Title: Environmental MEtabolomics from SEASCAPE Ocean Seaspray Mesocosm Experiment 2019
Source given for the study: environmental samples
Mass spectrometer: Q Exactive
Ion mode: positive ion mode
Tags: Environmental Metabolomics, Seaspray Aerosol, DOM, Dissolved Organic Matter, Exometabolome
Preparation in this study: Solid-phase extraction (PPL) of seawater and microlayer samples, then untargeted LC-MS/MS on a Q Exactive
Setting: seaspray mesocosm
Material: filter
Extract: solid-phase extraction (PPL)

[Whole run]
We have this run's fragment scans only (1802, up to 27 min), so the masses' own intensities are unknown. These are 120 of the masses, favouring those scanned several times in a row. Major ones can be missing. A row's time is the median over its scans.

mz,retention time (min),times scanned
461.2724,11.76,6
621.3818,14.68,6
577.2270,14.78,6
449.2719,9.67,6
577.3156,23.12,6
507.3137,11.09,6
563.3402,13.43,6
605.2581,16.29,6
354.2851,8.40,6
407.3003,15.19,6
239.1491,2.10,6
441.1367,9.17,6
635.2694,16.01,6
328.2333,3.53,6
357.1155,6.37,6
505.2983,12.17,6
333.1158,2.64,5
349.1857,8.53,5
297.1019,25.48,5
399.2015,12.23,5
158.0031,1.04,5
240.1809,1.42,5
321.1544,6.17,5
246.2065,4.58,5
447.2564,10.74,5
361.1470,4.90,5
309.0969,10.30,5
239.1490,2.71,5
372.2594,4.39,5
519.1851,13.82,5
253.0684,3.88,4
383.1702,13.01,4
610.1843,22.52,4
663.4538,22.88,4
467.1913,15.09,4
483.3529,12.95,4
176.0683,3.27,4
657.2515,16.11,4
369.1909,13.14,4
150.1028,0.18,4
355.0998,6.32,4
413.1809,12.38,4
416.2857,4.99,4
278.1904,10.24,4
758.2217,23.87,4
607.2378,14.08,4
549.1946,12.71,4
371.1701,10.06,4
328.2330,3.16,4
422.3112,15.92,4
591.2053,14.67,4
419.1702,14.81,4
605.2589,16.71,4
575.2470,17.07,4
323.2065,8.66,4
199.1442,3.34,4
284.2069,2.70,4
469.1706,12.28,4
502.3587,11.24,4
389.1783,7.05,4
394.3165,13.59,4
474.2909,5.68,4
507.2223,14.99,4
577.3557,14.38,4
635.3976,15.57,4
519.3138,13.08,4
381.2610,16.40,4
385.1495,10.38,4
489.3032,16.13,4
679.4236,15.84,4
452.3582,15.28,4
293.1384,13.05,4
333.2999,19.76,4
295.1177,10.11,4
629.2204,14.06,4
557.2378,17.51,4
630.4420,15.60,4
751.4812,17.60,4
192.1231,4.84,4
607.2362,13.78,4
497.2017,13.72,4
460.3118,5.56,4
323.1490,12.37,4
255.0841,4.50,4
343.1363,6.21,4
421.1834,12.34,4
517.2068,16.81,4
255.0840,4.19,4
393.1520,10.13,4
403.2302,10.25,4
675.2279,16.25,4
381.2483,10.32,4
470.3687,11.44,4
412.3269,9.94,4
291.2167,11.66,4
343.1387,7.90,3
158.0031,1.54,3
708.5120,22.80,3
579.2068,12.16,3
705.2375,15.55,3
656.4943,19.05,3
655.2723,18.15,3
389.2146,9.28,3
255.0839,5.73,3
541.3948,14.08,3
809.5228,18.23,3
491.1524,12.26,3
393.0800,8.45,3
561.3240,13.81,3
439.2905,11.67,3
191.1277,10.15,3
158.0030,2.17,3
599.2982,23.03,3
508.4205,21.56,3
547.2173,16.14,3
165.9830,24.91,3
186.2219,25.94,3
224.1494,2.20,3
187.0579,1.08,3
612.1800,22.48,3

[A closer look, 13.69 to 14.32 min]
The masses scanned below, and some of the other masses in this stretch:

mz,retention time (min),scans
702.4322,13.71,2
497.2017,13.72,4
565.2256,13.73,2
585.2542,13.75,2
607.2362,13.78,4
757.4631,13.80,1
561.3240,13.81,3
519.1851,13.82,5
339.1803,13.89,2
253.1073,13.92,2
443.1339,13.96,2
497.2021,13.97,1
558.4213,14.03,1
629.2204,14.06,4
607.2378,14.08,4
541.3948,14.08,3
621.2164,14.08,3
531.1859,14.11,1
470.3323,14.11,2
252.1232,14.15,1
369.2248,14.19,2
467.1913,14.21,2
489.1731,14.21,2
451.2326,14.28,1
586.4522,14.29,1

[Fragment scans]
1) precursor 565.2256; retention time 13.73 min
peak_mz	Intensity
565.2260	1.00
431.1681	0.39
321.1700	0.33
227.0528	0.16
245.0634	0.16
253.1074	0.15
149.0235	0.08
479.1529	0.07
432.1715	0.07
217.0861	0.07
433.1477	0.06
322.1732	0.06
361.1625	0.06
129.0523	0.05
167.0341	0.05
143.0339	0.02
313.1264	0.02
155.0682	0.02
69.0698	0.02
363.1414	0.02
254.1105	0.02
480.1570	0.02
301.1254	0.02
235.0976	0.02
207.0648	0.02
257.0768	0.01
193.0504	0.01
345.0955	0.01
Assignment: C26H38NaO12+; most likely C26H38O12 as [M+Na]+. No structure assigned. (p = 0.88).
Annotated peaks:
- 69.0698: C5H9+
- 129.0523: C4H10NaO3+
- 143.0339: C6H7O4+
- 149.0235: C8H5O3+
- 155.0682: C6H12NaO3+
- 167.0341: C8H7O4+
- 217.0861: C13H13O3+
- 227.0528: C8H12NaO6+
- 245.0634: C8H14NaO7+
- 253.1074: C13H17O5+
- 301.1254: C12H22NaO7+
- 313.1264: C13H22NaO7+
- 321.1700: C18H25O5+
- 361.1625: C18H26NaO6+
- 363.1414: C17H24NaO7+
- 431.1681: C21H28NaO8+
- 433.1477: C20H26NaO9+
- 479.1529: C21H28NaO11+
- 565.2260: precursor

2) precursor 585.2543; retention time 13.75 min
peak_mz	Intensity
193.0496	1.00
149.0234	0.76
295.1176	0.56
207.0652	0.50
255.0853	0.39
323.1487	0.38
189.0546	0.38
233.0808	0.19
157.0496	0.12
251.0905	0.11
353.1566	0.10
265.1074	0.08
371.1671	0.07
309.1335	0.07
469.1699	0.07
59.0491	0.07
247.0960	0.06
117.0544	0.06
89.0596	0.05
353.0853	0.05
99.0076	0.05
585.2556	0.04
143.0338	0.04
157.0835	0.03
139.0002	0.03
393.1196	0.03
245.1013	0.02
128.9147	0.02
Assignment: Tentative composition C28H41O13+. This ion alone may not settle the call. (p = 0.70).
Annotated peaks:
- 59.0491: C3H7O+
- 89.0596: C4H9O2+
- 99.0076: C4H3O3+
- 117.0544: C5H9O3+
- 143.0338: C6H7O4+
- 149.0234: C8H5O3+
- 157.0496: C7H9O4+
- 189.0546: C11H9O3+
- 193.0496: C10H9O4+
- 207.0652: C11H11O4+
- 233.0808: C13H13O4+
- 247.0960: C14H15O4+
- 251.0905: C13H15O5+
- 255.0853: C12H15O6+
- 265.1074: C14H17O5+
- 295.1176: C15H19O6+
- 309.1335: C16H21O6+
- 323.1487: C17H23O6+
- 469.1699: C22H29O11+
- 585.2556: precursor

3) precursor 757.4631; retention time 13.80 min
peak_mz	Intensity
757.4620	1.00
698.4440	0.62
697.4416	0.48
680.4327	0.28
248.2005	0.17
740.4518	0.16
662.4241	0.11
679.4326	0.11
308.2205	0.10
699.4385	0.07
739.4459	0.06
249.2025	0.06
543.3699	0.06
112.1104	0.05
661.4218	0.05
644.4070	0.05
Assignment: Tentative composition C42H65N2O10+. A better scan would help confirm this.

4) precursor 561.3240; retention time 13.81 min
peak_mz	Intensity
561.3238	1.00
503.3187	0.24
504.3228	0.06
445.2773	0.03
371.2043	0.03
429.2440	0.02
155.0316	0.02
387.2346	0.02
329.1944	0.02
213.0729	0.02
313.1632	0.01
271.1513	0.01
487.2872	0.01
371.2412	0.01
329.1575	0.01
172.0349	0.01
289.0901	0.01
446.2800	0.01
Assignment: C26H50NaO11+; most likely C26H50O11 as [M+Na]+. No structure assigned. (p = 0.74).
Annotated peaks:
- 155.0316: C5H8NaO4+
- 213.0729: C8H14NaO5+
- 329.1944: C15H30NaO6+
- 371.2043: C17H32NaO7+
- 387.2346: C18H36NaO7+
- 445.2773: C21H42NaO8+
- 503.3187: C24H48NaO9+
- 561.3238: precursor

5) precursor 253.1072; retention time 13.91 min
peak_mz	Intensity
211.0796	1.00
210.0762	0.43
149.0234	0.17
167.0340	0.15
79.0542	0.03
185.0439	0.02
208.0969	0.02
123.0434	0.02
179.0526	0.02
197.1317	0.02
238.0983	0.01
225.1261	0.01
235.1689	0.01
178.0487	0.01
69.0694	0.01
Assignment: Composition C13H17O5+; not identified further. A better scan would help confirm this. Some main peaks are unassigned, so the spectrum may be mixed.

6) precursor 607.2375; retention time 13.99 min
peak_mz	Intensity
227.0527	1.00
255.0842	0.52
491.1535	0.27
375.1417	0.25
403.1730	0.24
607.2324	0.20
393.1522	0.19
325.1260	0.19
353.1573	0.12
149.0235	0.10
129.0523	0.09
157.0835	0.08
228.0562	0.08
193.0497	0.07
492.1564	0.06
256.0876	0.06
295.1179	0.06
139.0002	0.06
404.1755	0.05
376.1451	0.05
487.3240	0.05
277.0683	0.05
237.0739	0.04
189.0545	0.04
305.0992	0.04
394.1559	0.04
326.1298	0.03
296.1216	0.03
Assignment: Tentative composition C28H40NaO13+. A better scan would help confirm this. (p = 0.67).
Annotated peaks:
- 129.0523: C4H10NaO3+
- 139.0002: C4H4NaO4+
- 149.0235: C8H5O3+
- 157.0835: C6H14NaO3+
- 193.0497: C10H9O4+
- 227.0527: C8H12NaO6+
- 237.0739: C10H14NaO5+
- 255.0842: C10H16NaO6+
- 277.0683: C12H14NaO6+
- 295.1179: C15H19O6+
- 325.1260: C14H22NaO7+
- 353.1573: C16H26NaO7+
- 375.1417: C18H24NaO7+
- 393.1522: C18H26NaO8+
- 403.1730: C20H28NaO7+
- 491.1535: C22H28NaO11+
- 607.2324: precursor

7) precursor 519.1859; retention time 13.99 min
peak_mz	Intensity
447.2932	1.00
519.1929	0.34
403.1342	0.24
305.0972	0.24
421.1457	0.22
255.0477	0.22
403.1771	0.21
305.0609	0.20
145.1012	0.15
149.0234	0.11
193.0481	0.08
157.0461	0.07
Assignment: Tentative composition C26H31O11+. This ion alone may not settle the call.

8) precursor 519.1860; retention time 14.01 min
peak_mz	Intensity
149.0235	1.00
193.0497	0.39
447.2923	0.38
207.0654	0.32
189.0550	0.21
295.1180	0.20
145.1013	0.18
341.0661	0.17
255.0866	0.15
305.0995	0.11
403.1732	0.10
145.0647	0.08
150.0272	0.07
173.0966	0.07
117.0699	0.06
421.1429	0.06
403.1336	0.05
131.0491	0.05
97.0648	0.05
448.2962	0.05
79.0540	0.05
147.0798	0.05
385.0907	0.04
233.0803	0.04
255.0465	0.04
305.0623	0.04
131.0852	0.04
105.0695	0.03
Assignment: Tentative composition C26H31O11+. (p = 0.65).
Annotated peaks:
- 79.0540: C6H7+
- 97.0648: C6H9O+
- 117.0699: C9H9+
- 131.0491: C9H7O+
- 145.0647: C10H9O+
- 145.1013: C11H13+
- 147.0798: C10H11O+
- 149.0235: C8H5O3+
- 173.0966: C12H13O+
- 189.0550: C11H9O3+
- 193.0497: C10H9O4+
- 207.0654: C11H11O4+
- 255.0866: C12H15O6+
- 295.1180: C15H19O6+
- 341.0661: C18H13O7+
- 385.0907: C20H17O8+

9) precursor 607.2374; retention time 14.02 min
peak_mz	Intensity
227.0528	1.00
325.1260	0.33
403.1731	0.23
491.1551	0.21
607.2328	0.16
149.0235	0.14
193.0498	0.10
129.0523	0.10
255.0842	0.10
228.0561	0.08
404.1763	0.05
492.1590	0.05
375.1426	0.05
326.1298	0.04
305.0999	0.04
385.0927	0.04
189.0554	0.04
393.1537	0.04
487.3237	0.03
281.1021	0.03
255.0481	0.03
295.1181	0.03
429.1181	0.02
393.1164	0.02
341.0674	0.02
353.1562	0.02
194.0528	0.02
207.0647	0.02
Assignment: Tentative composition C28H40NaO13+. A better scan would help confirm this. (p = 0.67).
Annotated peaks:
- 129.0523: C4H10NaO3+
- 149.0235: C8H5O3+
- 193.0498: C10H9O4+
- 227.0528: C8H12NaO6+
- 255.0842: C10H16NaO6+
- 305.0999: C14H18NaO6+
- 325.1260: C14H22NaO7+
- 403.1731: C20H28NaO7+
- 607.2328: precursor

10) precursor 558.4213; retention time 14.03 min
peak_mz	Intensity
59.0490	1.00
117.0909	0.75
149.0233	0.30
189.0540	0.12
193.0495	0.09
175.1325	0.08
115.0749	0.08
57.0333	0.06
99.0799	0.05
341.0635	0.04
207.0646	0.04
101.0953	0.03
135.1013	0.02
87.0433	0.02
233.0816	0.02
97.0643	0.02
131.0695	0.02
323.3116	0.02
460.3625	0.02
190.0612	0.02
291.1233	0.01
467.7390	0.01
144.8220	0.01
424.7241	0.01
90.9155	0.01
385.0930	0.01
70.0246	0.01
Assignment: Likely PPG (9), CC(O)COC(C)COC(C)COC(C)COC(C)COC(C)COC(C)COC(C)COC(C)CO (C27H56O10, [M+NH4]+). (p = 0.86). Class: Organooxygen compounds.
Structure candidates for C27H56O10 [M+NH4]+, most likely first:
- PPG (9), CC(O)COC(C)COC(C)COC(C)COC(C)COC(C)COC(C)COC(C)COC(C)CO (86%)
- something else (14%)
Annotated peaks:
- 57.0333: C3H5O+
- 59.0490: C3H7O+
- 99.0799: C6H11O+
- 115.0749: C6H11O2+
- 117.0909: C6H13O2+
- 149.0233: C8H5O3+
- 175.1325: C9H19O3+
- 189.0540: C11H9O3+
- 193.0495: C10H9O4+

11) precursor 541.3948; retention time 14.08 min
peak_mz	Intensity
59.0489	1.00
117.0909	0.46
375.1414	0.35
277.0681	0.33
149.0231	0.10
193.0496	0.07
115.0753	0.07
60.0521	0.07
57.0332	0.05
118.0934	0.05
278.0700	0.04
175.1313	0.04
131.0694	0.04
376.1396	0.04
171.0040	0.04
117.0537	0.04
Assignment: Appears at about the same time as scan 10, and together they fit one molecule, C27H56O10, as [M+NH4]+ there and [M+H]+ here. Tentatively PPG (9), CC(O)COC(C)COC(C)COC(C)COC(C)COC(C)COC(C)COC(C)COC(C)CO (C27H56O10, [M+H]+). (p = 0.61). Class: Organooxygen compounds.
Structure candidates for C27H56O10 [M+H]+, most likely first:
- PPG (9), CC(O)COC(C)COC(C)COC(C)COC(C)COC(C)COC(C)COC(C)COC(C)CO (61%)
- something else (39%)
Annotated peaks:
- 57.0332: C3H5O+
- 59.0489: C3H7O+
- 115.0753: C6H11O2+
- 117.0537: C5H9O3+
- 117.0909: C6H13O2+
- 131.0694: C6H11O3+
- 149.0231: C8H5O3+
- 193.0496: C10H9O4+

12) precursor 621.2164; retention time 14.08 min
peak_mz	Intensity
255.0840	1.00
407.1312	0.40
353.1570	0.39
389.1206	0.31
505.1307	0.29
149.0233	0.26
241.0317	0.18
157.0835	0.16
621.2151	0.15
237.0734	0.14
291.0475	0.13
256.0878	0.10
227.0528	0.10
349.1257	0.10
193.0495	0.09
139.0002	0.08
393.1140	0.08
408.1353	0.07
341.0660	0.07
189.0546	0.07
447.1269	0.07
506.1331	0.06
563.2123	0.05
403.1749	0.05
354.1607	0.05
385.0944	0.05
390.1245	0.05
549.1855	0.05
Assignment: C28H38NaO14+; most likely C28H38O14 as [M+Na]+. No structure assigned. (p = 0.93). Class: Carboxylic acids and derivatives.
Annotated peaks:
- 139.0002: C4H4NaO4+
- 149.0233: C8H5O3+
- 157.0835: C6H14NaO3+
- 189.0546: C11H9O3+
- 193.0495: C10H9O4+
- 227.0528: C8H12NaO6+
- 237.0734: C10H14NaO5+
- 241.0317: C8H10NaO7+
- 255.0840: C10H16NaO6+
- 291.0475: C12H12NaO7+
- 341.0660: C18H13O7+
- 349.1257: C16H22NaO7+
- 353.1570: C16H26NaO7+
- 385.0944: C11H22NaO13+
- 389.1206: C18H22NaO8+
- 403.1749: C22H27O7+
- 407.1312: C18H24NaO9+
- 447.1269: C20H24NaO10+
- 505.1307: C22H26NaO12+
- 563.2123: C28H35O12+
- 621.2151: precursor

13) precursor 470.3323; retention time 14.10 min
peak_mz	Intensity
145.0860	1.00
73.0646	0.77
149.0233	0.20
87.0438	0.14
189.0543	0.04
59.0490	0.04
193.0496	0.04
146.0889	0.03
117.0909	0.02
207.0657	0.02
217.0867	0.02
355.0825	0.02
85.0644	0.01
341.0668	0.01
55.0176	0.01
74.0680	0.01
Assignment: C22H48NO9+; most likely C22H44O9 as [M+NH4]+. No structure assigned. (p = 0.88).
Annotated peaks:
- 73.0646: C4H9O+
- 87.0438: C4H7O2+
- 145.0860: C7H13O3+
- 149.0233: C8H5O3+
- 189.0543: C11H9O3+

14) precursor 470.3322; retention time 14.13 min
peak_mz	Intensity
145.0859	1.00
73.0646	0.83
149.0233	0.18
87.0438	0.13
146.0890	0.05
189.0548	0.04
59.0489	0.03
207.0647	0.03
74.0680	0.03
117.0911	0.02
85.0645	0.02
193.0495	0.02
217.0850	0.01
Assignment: C22H48NO9+; most likely C22H44O9 as [M+NH4]+. No structure assigned. (p = 0.89).
Annotated peaks:
- 73.0646: C4H9O+
- 87.0438: C4H7O2+
- 145.0859: C7H13O3+
- 149.0233: C8H5O3+
- 189.0548: C11H9O3+

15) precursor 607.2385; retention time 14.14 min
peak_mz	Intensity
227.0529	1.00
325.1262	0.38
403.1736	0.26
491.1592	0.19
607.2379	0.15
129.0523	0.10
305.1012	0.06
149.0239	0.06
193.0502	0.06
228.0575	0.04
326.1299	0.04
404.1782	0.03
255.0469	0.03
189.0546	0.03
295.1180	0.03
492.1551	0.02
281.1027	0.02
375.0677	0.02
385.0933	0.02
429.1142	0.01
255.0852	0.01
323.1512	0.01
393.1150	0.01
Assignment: Tentative composition C28H40NaO13+. A better scan would help confirm this. (p = 0.64).
Annotated peaks:
- 129.0523: C4H10NaO3+
- 149.0239: C8H5O3+
- 193.0502: C10H9O4+
- 227.0529: C8H12NaO6+
- 305.1012: C16H17O6+
- 325.1262: C14H22NaO7+
- 403.1736: C20H28NaO7+
- 607.2379: precursor

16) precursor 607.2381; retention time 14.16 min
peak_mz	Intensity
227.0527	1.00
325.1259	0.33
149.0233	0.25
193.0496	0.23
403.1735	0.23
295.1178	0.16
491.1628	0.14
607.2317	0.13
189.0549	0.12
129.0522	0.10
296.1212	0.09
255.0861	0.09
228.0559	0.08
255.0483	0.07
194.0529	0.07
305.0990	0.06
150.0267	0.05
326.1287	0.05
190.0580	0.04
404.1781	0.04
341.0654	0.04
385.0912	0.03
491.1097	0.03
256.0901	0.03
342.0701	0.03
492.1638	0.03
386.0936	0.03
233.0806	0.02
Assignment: Tentative composition C28H40NaO13+. A better scan would help confirm this. (p = 0.63).
Annotated peaks:
- 129.0522: C4H10NaO3+
- 149.0233: C8H5O3+
- 189.0549: C11H9O3+
- 193.0496: C10H9O4+
- 227.0527: C8H12NaO6+
- 255.0483: C9H12NaO7+
- 255.0861: C12H15O6+
- 295.1178: C15H19O6+
- 305.0990: C14H18NaO6+
- 325.1259: C14H22NaO7+
- 403.1735: C20H28NaO7+
- 607.2317: precursor

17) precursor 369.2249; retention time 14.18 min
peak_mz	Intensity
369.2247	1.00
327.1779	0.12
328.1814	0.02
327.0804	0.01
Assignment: C18H34NaO6+; most likely C18H34O6 as [M+Na]+. No structure assigned. (p = 0.79).
Annotated peaks:
- 327.1779: C15H28NaO6+
- 369.2247: precursor

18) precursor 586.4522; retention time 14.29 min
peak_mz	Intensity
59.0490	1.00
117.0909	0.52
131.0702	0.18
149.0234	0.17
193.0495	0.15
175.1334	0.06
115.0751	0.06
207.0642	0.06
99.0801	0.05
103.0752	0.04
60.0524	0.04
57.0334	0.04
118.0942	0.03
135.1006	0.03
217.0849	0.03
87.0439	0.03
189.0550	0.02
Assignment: C29H64NO10+; most likely C29H60O10 as [M+NH4]+. No structure assigned. (p = 0.91). Class: Organooxygen compounds.
Structure candidates for C29H60O10 [M+NH4]+, most likely first:
- CCOC(C)COC(C)COC(C)COC(C)COC(C)COC(C)COC(C)COC(C)COC(C)CO (45%)
- CCOCC(C)OCC(C)OCC(C)OCC(C)OCC(C)OCC(C)OCC(C)OCC(C)OCC(C)O (24%)
- something else (31%)
Annotated peaks:
- 59.0490: C3H7O+
- 99.0801: C6H11O+
- 103.0752: C5H11O2+
- 115.0751: C6H11O2+
- 117.0909: C6H13O2+
- 131.0702: C6H11O3+
- 149.0234: C8H5O3+
- 175.1334: C9H19O3+
- 193.0495: C10H9O4+
- 207.0642: C11H11O4+

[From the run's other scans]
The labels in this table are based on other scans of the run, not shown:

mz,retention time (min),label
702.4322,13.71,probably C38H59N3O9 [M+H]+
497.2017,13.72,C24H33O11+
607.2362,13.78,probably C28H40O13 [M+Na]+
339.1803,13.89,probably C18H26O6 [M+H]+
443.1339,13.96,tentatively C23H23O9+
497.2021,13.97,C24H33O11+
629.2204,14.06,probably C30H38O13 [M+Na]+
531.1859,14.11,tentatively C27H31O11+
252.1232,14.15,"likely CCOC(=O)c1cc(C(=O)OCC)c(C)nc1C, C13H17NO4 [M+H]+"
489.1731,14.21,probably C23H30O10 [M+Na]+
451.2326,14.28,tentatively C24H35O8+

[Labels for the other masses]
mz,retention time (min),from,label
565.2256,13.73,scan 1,probably C26H38O12 [M+Na]+
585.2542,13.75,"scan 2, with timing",probably [M+H]+ of the molecule that gives 607.2362 (C28H40O13)
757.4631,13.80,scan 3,tentatively C42H65N2O10+
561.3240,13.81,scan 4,probably C26H50O11 [M+Na]+
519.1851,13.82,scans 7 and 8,tentatively C26H31O11+
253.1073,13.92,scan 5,probably C13H17O5+ (the spectrum may be mixed)
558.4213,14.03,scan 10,"likely PPG (9), C27H56O10 [M+NH4]+, usually a lab contaminant"
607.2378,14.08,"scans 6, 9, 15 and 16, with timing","tentatively C28H40NaO13+, though it may just be [M+H]+ of the molecule that gives 629.2204 (C30H38O13)"
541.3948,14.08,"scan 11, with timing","probably [M+H]+ of the molecule that gives 558.4213 (likely PPG (9)), usually a lab contaminant"
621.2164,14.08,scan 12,probably C28H38O14 [M+Na]+
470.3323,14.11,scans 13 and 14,probably C22H44O9 [M+NH4]+
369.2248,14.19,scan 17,probably C18H34O6 [M+Na]+
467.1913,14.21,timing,probably [M+H]+ of the molecule that gives 489.1731 (C23H30O10)
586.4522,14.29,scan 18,probably C29H60O10 [M+NH4]+

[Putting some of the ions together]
- At 13.78 min, 2 masses probably come from one molecule, C28H40O13: 607.2362 [M+Na]+ and 585.2542 [M+H]+.
- At 14.03 min, 2 masses probably come from one molecule, likely PPG (9) (C27H56O10), usually a lab contaminant: 558.4213 [M+NH4]+ and 541.3948 [M+H]+.
- At 14.21 min, 2 masses probably come from one molecule, C23H30O10: 489.1731 [M+Na]+ and 467.1913 [M+H]+.